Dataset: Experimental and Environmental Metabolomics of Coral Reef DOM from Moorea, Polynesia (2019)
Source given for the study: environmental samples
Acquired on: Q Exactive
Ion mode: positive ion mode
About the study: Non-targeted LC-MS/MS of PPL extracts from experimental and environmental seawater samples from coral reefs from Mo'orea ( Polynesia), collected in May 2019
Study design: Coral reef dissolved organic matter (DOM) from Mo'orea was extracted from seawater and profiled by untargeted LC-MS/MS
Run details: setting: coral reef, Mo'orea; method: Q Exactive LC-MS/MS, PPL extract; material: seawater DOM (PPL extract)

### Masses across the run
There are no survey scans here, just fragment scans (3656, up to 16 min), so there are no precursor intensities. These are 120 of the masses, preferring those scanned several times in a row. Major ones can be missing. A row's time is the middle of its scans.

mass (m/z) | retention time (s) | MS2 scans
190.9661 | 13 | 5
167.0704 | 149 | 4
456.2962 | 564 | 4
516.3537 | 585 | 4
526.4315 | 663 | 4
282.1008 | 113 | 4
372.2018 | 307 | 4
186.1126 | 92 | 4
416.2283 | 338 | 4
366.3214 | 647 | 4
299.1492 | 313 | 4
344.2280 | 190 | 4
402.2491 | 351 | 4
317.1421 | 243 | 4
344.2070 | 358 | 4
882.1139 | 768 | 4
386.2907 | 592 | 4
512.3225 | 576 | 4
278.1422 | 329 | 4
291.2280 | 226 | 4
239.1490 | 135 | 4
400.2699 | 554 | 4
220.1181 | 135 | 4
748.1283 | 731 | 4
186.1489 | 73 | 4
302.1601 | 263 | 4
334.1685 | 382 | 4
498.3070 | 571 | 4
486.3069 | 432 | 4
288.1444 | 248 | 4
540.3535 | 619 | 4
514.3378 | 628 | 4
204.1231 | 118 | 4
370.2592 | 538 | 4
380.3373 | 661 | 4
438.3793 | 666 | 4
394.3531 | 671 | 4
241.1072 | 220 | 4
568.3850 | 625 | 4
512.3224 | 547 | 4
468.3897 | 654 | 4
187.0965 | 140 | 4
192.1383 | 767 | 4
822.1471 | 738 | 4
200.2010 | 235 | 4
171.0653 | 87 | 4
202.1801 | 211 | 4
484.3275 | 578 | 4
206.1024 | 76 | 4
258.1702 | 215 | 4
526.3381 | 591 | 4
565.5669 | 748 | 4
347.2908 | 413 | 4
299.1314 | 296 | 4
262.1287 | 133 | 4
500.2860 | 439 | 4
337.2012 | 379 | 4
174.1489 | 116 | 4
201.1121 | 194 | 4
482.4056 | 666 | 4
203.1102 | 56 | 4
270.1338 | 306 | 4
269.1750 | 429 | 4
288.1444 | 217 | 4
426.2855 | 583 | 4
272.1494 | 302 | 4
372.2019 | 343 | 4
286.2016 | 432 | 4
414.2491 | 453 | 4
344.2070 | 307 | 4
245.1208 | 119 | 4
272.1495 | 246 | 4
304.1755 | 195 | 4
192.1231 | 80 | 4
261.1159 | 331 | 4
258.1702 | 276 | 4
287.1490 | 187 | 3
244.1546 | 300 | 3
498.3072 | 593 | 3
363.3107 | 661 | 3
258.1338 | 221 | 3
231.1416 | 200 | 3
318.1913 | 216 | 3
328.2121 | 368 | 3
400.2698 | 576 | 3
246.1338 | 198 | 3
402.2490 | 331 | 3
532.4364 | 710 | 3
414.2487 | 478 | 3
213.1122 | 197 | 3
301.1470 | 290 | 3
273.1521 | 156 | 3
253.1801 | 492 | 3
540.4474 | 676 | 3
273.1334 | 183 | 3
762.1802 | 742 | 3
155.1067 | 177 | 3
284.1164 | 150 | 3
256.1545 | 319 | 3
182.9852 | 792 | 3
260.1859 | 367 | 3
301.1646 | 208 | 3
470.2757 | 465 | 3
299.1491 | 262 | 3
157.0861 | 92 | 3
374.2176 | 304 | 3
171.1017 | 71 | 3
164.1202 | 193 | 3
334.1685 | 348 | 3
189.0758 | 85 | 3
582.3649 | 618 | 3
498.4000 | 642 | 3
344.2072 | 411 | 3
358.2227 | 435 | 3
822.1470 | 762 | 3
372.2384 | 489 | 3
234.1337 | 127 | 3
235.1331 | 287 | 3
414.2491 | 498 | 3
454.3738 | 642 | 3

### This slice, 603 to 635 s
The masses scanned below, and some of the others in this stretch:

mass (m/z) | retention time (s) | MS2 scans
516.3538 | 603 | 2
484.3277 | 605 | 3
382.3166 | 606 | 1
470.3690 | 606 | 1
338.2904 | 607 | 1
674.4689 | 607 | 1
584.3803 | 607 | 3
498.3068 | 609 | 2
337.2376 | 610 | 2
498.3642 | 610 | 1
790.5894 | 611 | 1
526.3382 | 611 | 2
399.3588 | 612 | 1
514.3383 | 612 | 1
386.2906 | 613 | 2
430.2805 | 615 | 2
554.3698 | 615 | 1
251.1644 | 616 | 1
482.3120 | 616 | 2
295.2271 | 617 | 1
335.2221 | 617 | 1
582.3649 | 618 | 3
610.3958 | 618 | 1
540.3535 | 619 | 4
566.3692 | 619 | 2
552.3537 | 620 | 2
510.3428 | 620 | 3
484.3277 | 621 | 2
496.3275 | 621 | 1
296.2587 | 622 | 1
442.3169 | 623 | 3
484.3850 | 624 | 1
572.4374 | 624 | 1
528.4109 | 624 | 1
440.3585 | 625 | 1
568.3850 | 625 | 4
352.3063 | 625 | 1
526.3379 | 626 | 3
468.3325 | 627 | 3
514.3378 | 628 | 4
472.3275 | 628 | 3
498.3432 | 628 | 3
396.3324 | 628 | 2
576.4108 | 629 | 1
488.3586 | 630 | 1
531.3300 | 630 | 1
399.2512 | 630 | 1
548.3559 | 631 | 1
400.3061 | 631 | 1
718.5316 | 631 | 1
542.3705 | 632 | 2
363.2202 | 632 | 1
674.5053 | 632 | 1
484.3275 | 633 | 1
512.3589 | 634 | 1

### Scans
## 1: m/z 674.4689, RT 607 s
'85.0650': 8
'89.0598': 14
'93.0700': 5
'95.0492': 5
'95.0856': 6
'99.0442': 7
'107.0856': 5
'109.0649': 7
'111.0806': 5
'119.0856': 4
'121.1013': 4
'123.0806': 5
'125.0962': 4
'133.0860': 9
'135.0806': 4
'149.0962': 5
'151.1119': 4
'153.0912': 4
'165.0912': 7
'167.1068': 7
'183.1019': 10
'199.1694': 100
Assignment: Tentative composition C32H68NO13+. Estimated probability 0.57.
Possible structures for C32H64O13 [M+NH4]+ (probability): CCCCCCCCCC(=O)OCCOCCOCCOCCOCCOCCOCCOCCOCCOCCOCCO: 0.20 | not listed: 0.80

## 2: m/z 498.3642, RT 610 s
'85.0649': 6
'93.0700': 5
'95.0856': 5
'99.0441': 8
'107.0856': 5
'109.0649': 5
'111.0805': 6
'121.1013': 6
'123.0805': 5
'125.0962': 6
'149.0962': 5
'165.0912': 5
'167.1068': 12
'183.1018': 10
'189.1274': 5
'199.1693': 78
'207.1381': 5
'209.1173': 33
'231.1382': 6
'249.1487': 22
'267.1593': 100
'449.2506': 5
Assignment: Tentative composition C24H52NO9+. This spectrum alone may not be enough to confirm it. Estimated probability 0.61.

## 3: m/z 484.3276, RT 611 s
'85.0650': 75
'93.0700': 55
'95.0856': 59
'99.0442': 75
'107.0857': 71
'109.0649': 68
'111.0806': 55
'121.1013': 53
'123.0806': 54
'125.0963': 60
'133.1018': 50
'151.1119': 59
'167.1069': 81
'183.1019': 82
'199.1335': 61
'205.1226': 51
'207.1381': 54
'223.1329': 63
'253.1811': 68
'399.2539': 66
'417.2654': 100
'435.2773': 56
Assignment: Ion C26H46NO7+, likely [M+NH4]+ of C26H42O7; structure open. Estimated probability 0.92.

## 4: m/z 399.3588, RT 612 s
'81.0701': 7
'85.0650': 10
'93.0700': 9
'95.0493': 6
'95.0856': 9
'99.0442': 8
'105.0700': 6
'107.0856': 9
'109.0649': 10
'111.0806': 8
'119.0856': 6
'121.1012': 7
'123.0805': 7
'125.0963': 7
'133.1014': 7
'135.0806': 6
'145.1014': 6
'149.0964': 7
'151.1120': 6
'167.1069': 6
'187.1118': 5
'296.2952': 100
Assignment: Ion C23H47N2O3+, likely [M+H]+ of C23H46N2O3; structure open. Estimated probability 0.88. Class: Carboxylic acids and derivatives.
Possible structures for C23H46N2O3 [M+H]+ (probability): pendecamaine, CCCCCCCCCCCCCCCC(=O)NCCC[N+](C)(C)CC(=O)[O-]: 0.50 | not listed: 0.50

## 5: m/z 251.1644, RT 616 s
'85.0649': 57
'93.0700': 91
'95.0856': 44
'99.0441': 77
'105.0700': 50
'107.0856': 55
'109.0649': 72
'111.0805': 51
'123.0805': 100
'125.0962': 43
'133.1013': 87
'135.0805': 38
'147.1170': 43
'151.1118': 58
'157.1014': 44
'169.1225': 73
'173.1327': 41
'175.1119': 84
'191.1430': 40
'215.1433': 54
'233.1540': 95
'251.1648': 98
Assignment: Ion formula C15H23O3+; adduct and structure open. Estimated probability 1.00.

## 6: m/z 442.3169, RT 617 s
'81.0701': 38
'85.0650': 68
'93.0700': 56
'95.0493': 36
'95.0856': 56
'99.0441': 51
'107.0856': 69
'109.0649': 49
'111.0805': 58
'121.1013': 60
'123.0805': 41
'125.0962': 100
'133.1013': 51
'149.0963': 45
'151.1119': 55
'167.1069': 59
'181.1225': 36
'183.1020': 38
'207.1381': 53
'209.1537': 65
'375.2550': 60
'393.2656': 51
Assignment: Ion C24H44NO6+, likely [M+NH4]+ of C24H40O6; structure open. Estimated probability 0.94.

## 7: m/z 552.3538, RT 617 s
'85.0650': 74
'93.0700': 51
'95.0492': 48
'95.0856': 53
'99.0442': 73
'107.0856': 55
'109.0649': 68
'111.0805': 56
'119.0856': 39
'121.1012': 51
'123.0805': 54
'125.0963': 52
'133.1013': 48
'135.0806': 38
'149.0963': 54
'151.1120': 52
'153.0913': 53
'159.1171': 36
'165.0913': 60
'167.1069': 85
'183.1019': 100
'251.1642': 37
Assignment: Ion C30H50NO8+, likely [M+NH4]+ of C30H46O8; structure open. Estimated probability 0.99.

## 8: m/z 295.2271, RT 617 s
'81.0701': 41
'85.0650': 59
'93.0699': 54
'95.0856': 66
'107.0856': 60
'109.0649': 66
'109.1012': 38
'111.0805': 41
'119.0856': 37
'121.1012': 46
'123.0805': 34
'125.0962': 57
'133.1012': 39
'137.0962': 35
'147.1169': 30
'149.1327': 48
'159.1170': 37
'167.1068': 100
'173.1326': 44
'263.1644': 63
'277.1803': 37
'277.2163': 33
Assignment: Ion formula C18H31O3+; adduct and structure open. Estimated probability 1.00.

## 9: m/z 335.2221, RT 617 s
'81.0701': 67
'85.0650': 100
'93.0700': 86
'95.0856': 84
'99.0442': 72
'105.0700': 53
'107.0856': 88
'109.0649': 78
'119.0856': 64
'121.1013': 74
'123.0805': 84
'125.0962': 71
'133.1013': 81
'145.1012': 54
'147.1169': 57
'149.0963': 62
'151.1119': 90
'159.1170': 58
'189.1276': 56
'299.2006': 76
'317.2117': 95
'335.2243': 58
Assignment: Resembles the [M+H-2H2O]+ spectrum of FA 18:2;O3 (m/z 293.2111); the precursor differs by +C2H2O. (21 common, 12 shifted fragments) That gives C20H31O4+. Treat the relationship as a lead only.

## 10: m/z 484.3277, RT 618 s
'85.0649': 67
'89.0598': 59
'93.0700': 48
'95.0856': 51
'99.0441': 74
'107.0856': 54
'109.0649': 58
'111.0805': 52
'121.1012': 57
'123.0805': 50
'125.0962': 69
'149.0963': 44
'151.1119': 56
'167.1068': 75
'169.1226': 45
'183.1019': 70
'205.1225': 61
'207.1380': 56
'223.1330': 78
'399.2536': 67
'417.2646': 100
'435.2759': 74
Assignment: Ion C26H46NO7+, likely [M+NH4]+ of C26H42O7; structure open. Estimated probability 0.93.

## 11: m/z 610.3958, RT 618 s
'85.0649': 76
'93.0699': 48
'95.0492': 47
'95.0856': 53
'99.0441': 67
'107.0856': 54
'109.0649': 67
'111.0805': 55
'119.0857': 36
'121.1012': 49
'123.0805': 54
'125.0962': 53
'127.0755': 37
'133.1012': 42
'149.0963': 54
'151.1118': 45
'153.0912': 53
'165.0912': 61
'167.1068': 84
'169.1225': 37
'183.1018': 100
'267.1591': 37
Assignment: Small ions: 111.0805 C7H11O+, 109.0649 C7H9O+, 107.0856 C8H11+, 99.0441 C5H7O2+, 85.0649 C5H9O+. Candidate ion formulas, none certain: C33H56NO9+ 0.80. If right, neutral C33H52O9, [M+NH4]+. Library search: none. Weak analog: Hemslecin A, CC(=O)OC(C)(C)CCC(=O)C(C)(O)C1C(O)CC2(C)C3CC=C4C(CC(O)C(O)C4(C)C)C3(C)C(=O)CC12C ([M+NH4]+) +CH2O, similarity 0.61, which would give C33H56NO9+.

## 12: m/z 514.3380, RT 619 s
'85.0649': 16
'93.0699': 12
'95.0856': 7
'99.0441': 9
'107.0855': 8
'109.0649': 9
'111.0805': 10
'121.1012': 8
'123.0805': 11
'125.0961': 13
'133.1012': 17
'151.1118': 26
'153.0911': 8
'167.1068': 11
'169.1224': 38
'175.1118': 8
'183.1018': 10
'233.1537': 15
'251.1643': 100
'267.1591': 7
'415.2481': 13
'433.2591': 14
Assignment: Ion C27H48NO8+, likely [M+NH4]+ of C27H44O8; structure open. Estimated probability 0.97.

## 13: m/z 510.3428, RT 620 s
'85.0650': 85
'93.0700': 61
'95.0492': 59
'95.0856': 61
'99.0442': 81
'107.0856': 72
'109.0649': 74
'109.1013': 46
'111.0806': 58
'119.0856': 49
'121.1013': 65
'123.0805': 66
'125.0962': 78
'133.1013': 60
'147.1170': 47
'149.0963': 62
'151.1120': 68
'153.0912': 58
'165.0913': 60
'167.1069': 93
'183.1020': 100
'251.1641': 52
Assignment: Ion C28H48NO7+, likely [M+NH4]+ of C28H44O7; structure open. Estimated probability 0.96.

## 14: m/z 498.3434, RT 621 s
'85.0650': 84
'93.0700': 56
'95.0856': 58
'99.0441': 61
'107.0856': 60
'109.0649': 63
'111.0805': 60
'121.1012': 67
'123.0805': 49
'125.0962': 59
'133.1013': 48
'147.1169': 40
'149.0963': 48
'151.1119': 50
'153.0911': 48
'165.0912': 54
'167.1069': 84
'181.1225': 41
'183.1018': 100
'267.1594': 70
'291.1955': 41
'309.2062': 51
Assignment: Ion C27H48NO7+, likely [M+NH4]+ of C27H44O7; structure open. Estimated probability 0.96.

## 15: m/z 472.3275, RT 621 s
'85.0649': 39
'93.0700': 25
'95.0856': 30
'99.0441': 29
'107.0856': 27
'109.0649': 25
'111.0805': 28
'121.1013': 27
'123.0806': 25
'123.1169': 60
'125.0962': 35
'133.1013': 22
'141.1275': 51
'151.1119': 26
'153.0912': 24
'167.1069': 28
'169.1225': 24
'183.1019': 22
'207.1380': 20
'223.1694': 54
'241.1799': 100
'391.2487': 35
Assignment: Ion C25H46NO7+, likely [M+NH4]+ of C25H42O7; structure open. Estimated probability 0.98.

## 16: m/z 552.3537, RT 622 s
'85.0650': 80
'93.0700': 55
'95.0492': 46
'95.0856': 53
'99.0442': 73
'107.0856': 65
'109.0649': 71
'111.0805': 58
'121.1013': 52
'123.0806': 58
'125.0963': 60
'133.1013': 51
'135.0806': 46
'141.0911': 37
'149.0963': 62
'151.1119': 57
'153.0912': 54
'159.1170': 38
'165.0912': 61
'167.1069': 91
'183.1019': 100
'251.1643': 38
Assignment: Ion C30H50NO8+, likely [M+NH4]+ of C30H46O8; structure open. Estimated probability 0.99.

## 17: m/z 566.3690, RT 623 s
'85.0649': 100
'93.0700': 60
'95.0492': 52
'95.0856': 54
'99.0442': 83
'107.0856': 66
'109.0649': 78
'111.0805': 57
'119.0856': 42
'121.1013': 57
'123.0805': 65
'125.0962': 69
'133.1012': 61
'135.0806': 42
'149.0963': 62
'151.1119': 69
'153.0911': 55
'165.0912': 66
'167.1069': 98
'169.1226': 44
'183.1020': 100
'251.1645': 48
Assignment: Ion C31H52NO8+, likely [M+NH4]+ of C31H48O8; structure open. Estimated probability 0.97.

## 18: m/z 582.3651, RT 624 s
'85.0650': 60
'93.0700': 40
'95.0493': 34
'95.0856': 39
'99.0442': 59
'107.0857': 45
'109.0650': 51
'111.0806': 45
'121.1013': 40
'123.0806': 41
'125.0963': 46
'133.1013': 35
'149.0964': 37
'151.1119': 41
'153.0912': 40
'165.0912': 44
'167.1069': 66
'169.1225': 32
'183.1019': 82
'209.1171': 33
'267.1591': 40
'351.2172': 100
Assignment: Small ions: 111.0806 C7H11O+, 109.0650 C7H9O+, 107.0857 C8H11+, 99.0442 C5H7O2+, 85.0650 C5H9O+. Candidate ion formulas, none certain: C31H52NO9+ 0.45. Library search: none.

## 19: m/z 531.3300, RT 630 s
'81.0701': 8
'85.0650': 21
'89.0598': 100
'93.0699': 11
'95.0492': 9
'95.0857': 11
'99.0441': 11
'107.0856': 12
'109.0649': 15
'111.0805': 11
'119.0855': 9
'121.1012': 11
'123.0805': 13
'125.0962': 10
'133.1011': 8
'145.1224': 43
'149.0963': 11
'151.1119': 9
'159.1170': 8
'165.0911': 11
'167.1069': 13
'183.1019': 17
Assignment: Tentative composition C29H48NaO7+. Estimated probability 0.75.

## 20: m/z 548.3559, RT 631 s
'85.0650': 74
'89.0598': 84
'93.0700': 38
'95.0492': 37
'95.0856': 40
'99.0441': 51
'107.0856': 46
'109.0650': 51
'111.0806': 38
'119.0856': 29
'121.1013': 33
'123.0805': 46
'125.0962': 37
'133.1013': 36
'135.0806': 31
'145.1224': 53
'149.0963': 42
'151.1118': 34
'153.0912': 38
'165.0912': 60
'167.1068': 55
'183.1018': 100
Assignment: Tentative composition C29H51NNaO7+. Another ion of the same compound would help confirm this. Estimated probability 0.73.

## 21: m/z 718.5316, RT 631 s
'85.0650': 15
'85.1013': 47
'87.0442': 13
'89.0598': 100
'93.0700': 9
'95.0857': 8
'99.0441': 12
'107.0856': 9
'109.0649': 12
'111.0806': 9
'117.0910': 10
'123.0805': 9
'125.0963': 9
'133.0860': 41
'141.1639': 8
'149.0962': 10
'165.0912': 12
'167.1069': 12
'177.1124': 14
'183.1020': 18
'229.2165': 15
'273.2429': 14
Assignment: Ion C35H76NO13+, likely [M+NH4]+ of C35H72O13; structure open. Estimated probability 0.74.
Possible structures for C35H72O13 [M+NH4]+ (probability): CCCCCCCCCCCOCCOCCOCCOCCOCCOCCOCCOCCOCCOCCOCCOCCO: 0.10 | not listed: 0.90

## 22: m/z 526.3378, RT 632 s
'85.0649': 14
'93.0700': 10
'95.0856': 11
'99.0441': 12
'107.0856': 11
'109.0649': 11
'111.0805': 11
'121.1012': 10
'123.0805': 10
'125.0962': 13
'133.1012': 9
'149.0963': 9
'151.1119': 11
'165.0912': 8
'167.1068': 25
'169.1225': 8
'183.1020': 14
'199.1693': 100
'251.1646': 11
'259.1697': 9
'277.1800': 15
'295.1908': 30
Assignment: Ion C28H48NO8+, likely [M+NH4]+ of C28H44O8; structure open. Estimated probability 0.85.

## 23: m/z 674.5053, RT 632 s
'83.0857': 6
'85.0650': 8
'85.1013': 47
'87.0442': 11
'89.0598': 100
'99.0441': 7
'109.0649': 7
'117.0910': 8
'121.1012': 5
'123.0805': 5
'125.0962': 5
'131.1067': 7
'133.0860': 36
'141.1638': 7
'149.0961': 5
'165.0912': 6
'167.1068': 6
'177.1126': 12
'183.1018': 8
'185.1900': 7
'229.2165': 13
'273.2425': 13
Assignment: Ion C33H72NO12+, likely [M+NH4]+ of C33H68O12; structure open. Estimated probability 0.74. Class: Organooxygen compounds.
Possible structures for C33H68O12 [M+NH4]+ (probability): CCCCCCCCCCCOCCOCCOCCOCCOCCOCCOCCOCCOCCOCCOCCO: 0.38 | CCCCCCCCOCCOCCOCCOCCOCCOCCOCCOCCOCCOCCOCCOC(C)C: 0.06 | CCCCCCOCCOCCOCCOCCOCCOCCOCCOCCOCCOCCOCCOCCCCC: 0.04 | CCCCCCCOCCOCCOCCOCCOCCOCCOCCOCCOCCOCCOCCOCCCC: 0.04 | not listed: 0.48

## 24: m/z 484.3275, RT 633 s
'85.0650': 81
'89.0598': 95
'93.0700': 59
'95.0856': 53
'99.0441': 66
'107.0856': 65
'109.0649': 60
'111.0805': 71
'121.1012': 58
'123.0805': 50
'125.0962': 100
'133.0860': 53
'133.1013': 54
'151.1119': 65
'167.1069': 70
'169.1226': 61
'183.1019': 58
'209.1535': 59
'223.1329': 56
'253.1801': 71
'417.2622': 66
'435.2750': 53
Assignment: Tentative composition C26H46NO7+. Estimated probability 0.71.

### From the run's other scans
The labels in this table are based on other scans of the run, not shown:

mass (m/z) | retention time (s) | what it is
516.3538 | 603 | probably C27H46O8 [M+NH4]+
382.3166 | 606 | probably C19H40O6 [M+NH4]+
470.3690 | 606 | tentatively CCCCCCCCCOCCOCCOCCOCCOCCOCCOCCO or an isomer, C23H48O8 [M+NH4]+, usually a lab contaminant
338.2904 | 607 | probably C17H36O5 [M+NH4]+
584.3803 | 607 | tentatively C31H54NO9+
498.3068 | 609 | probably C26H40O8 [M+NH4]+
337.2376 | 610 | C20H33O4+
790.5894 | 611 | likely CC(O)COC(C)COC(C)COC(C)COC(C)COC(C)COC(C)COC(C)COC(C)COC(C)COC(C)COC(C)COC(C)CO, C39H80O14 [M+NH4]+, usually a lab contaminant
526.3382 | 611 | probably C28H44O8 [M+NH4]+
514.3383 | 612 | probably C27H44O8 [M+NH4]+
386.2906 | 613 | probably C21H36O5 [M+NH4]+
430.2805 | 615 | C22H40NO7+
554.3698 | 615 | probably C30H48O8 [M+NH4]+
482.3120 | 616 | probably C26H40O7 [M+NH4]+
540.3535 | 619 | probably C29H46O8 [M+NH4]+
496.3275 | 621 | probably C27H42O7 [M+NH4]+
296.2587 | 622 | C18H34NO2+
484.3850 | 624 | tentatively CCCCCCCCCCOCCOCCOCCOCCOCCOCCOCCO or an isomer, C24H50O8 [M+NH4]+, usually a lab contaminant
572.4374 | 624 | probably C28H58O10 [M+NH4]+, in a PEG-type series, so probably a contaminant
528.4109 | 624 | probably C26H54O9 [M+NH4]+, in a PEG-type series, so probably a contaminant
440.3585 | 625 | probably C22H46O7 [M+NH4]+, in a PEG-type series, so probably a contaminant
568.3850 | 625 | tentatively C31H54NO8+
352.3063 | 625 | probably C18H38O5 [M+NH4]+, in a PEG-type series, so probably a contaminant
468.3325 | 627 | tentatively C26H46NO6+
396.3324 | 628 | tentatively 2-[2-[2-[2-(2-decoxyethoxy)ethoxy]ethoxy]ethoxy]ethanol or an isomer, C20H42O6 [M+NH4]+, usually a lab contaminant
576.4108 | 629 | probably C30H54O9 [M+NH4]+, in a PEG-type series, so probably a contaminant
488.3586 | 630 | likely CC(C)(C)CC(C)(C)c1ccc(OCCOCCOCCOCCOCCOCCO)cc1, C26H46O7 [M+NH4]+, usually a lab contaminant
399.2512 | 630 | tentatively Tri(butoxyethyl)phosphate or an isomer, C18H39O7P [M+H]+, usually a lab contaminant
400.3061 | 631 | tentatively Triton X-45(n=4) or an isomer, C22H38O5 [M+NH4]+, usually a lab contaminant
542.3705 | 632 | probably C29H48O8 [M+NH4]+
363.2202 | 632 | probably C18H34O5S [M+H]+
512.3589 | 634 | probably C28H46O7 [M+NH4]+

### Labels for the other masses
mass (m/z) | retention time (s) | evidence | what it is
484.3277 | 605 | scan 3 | probably C26H42O7 [M+NH4]+
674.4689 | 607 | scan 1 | tentatively C32H68NO13+
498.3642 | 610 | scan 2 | tentatively C24H52NO9+
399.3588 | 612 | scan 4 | probably C23H46N2O3 [M+H]+
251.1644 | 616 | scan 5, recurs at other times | C15H23O3+ (perhaps background, or a peak's tail)
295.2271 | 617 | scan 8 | C18H31O3+
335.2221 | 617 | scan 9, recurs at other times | C20H31O4+ (perhaps background, or a peak's tail)
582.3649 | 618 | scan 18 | unassigned
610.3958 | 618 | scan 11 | unassigned
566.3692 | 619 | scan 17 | probably C31H48O8 [M+NH4]+
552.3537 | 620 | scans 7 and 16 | probably C30H46O8 [M+NH4]+
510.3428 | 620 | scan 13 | probably C28H44O7 [M+NH4]+
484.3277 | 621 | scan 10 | probably C26H42O7 [M+NH4]+
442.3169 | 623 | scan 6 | probably C24H40O6 [M+NH4]+
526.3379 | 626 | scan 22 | probably C28H44O8 [M+NH4]+
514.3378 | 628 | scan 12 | probably C27H44O8 [M+NH4]+
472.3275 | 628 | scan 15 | probably C25H42O7 [M+NH4]+
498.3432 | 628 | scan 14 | probably C27H44O7 [M+NH4]+
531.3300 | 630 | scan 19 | tentatively C29H48NaO7+
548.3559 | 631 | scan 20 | tentatively C29H51NNaO7+
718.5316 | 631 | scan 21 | probably C35H72O13 [M+NH4]+, in a PEG-type series, so probably a contaminant
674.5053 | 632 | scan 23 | probably C33H68O12 [M+NH4]+, in a PEG-type series, so probably a contaminant
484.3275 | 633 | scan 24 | tentatively C26H46NO7+